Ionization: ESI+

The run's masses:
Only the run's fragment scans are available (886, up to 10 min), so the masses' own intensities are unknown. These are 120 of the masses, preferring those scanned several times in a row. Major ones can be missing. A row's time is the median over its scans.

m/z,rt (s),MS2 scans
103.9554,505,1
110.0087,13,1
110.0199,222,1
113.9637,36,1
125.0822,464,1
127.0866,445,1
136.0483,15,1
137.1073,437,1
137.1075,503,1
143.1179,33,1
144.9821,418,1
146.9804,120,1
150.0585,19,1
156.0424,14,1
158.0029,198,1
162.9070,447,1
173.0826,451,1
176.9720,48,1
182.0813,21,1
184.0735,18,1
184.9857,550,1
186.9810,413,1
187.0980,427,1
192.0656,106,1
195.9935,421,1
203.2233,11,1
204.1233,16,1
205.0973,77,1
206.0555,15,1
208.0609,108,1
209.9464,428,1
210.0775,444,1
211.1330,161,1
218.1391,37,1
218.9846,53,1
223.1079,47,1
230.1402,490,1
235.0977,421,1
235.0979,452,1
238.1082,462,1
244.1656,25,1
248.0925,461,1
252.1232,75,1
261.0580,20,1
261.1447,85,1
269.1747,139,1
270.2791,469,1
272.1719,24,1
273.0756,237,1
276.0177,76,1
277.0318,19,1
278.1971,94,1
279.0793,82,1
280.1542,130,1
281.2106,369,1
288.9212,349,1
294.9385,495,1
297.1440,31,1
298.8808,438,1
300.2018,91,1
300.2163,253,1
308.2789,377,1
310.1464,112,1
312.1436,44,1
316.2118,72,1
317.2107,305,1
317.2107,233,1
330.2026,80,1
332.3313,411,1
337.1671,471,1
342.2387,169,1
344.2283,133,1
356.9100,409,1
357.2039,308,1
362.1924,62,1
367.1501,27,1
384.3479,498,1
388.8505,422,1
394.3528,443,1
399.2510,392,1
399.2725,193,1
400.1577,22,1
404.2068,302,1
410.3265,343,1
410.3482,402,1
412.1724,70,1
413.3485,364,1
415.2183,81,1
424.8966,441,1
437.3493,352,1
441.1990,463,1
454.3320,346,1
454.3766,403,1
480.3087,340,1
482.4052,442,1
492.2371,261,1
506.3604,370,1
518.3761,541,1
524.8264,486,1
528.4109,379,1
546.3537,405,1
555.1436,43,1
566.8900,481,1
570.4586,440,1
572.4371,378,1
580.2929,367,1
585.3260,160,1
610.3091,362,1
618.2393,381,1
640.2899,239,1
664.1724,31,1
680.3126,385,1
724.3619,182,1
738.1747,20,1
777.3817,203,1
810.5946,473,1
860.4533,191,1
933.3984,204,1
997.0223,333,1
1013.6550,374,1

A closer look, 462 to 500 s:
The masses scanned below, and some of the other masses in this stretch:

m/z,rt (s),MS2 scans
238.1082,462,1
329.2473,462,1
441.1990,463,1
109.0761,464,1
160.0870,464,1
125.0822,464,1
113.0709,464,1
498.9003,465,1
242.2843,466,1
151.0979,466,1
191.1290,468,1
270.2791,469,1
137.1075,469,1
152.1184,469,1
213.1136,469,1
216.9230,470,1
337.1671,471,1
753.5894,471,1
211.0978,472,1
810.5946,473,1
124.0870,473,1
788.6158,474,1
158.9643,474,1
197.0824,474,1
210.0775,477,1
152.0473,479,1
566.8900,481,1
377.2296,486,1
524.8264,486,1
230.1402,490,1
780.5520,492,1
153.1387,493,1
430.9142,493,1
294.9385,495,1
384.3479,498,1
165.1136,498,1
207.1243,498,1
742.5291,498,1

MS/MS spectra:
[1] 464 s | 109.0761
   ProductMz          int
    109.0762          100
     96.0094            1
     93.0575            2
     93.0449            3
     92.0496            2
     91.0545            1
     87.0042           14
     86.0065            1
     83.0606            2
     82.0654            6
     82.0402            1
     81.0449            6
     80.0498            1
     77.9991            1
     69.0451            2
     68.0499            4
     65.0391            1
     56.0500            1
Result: Mass differences fit NH3 to 92.0496, HCN to 82.0654, C2H4 to 81.0449. Likely formula C6H8N2 ([M+H]+, ion C6H9N2+). (p = 0.92).
Ranked candidates for C6H8N2 [M+H]+:
- 2,6-dimethylpyrazine, Cc1cncc(C)n1 (0.14)
- 2,3-dimethylpyrazine, Cc1nccnc1C (0.06)
- 2,4-dimethylpyrimidine, Cc1ccnc(C)n1 (0.05)
- 2,5-dimethylpyrazine, Cc1cnc(C)cn1 (0.04)
- none of these (0.71)

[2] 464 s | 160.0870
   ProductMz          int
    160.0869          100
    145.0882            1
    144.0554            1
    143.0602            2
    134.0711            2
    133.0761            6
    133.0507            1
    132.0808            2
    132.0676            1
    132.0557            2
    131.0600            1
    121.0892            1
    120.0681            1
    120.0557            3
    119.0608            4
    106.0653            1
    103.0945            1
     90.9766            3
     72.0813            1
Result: The ion is C9H10N3+. (p = 0.99)

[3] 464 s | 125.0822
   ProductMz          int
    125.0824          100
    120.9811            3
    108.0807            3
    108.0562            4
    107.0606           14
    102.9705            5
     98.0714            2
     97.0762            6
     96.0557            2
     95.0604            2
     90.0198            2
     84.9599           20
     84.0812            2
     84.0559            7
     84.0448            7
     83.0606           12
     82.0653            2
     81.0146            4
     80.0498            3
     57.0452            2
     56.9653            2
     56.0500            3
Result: Mass differences fit NH3 to 108.0562. Ion formula probably C5H9N4+.

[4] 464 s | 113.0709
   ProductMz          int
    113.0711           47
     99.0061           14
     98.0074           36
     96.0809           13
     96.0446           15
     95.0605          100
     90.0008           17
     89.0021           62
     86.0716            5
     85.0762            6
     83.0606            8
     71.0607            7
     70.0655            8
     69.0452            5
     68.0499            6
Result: Mass differences fit NH3 to 96.0446, H2O to 95.0605. Likely formula C5H8N2O ([M+H]+, ion C5H9N2O+).

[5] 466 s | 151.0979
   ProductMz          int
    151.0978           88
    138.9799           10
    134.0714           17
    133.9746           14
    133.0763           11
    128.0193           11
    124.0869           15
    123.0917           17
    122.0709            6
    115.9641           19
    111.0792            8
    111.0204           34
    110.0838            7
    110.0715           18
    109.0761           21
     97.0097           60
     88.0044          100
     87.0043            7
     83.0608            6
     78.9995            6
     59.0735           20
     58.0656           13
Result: Mass differences fit NH3 to 134.0714, HCN to 124.0869. Ion formula probably C7H11N4+. The call may need more than this one scan.

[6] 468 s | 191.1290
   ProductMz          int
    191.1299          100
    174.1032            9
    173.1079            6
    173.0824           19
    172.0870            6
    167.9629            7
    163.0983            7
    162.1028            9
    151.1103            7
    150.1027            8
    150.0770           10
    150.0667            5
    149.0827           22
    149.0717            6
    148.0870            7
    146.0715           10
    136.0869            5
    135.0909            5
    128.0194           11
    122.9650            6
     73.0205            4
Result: Mass differences fit NH3 to 174.1032, C2H4 to 163.0983, C3H6 to 149.0827, C2H7N to 146.0715. Ion formula probably C10H15N4+. (p = 0.56)

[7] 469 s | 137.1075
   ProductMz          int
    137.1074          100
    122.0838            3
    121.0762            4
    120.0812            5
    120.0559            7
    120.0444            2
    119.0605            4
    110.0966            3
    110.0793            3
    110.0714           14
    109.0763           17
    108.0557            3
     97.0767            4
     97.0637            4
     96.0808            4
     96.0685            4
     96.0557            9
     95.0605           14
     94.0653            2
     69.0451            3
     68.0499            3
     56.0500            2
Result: The ion is C8H13N2+. (p = 0.98).
Ranked candidates for C8H12N2 [M+H]+:
- 2-ethyl-3,5-dimethylpyrazine, CCc1ncc(C)nc1C (0.07)
- 2,3,5,6-Tetramethylpyrazine, Cc1nc(C)c(C)nc1C (0.06)
- 3-Ethyl-2,5-dimethylpyrazine, CCc1nc(C)cnc1C (0.06)
- 2-Isopropyl-5-methylpyrazine, Cc1cnc(C(C)C)cn1 (0.04)
- 5-Ethyl-2,3-dimethylpyrazine, CCc1cnc(C)c(C)n1 (0.03)
- none of these (0.74)

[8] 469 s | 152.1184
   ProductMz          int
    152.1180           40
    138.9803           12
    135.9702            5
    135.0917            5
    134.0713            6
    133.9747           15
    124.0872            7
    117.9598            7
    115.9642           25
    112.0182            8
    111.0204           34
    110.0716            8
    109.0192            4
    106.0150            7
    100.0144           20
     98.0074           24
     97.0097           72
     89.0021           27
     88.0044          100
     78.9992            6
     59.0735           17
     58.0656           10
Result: Ion formula probably C8H14N3+. The call may need more than this one scan. Some main peaks are unassigned, so the spectrum may be mixed.

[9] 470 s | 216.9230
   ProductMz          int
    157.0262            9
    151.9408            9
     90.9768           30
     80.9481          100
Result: Likely salt cluster ion: C2H2O4ClNa4+. (p = 0.97)

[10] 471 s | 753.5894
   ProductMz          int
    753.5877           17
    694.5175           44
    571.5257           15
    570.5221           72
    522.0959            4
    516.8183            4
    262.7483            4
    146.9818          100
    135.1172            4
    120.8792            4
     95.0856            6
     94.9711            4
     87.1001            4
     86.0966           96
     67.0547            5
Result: [M+Na]+ of SM 36:1;O2, C41H83N2O6P. (p = 0.91)

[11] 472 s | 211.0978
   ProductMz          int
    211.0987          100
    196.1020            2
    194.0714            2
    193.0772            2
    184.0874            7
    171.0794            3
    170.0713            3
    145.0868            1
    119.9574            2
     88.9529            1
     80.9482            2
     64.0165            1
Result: The ion is C12H11N4+. (p = 0.97)

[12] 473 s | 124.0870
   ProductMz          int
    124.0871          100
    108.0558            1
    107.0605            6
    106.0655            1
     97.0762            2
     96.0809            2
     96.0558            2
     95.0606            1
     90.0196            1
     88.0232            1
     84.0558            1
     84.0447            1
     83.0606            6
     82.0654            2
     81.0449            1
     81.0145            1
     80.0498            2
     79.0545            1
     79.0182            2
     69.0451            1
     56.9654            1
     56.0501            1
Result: The ion is C6H10N3+. (p = 1.00)

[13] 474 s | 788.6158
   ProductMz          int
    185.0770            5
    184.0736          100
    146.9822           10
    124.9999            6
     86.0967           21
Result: [M+H]+ of PC 36:1, C44H86NO8P. (p = 0.95)

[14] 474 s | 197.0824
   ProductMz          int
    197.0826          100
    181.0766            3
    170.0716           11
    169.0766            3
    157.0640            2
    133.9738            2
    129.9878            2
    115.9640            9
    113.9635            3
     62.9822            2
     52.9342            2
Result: Mass differences fit HCN to 170.0716. Ion formula probably C11H9N4+.

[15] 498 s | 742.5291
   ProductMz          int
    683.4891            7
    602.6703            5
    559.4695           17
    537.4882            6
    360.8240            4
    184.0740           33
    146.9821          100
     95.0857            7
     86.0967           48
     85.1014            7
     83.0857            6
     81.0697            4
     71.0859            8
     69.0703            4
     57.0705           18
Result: Small ions: 95.0857 C7H11+, 86.0967 C5H12N+, 85.1014 C6H13+, 71.0859 C5H11+, 57.0705 C4H9+. No formula scored well. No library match.

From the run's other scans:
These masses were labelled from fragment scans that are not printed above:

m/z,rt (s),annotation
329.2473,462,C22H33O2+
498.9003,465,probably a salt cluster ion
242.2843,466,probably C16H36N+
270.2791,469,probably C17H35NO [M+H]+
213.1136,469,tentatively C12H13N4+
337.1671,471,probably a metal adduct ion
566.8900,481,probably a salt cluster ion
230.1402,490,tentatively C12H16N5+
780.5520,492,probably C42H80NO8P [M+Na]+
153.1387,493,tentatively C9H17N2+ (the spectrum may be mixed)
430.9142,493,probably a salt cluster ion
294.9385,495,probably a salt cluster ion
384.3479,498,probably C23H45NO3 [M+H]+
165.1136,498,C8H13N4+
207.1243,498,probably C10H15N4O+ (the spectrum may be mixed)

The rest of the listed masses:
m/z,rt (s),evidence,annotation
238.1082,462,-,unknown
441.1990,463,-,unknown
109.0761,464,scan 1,probably C6H8N2 [M+H]+
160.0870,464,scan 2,C9H10N3+
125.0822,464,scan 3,tentatively C5H9N4+
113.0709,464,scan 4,probably C5H8N2O [M+H]+
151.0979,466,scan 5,tentatively C7H11N4+
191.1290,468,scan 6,tentatively C10H15N4+
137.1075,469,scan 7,C8H13N2+
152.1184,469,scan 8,tentatively C8H14N3+ (the spectrum may be mixed)
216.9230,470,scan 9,probably a salt cluster ion
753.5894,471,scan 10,"SM 36:1;O2, C41H83N2O6P [M+Na]+"
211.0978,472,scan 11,C12H11N4+
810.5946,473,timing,probably [M+Na]+ of the molecule that gives 788.6158 (PC 36:1)
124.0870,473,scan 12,C6H10N3+
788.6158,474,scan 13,"PC 36:1, C44H86NO8P [M+H]+"
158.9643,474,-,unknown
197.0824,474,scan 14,tentatively C11H9N4+
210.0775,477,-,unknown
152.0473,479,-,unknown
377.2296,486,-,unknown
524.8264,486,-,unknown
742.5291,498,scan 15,unknown

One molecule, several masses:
- At 474 s, 2 masses probably come from one molecule, PC 36:1 (C44H86NO8P): 788.6158 [M+H]+ and 810.5946 [M+Na]+.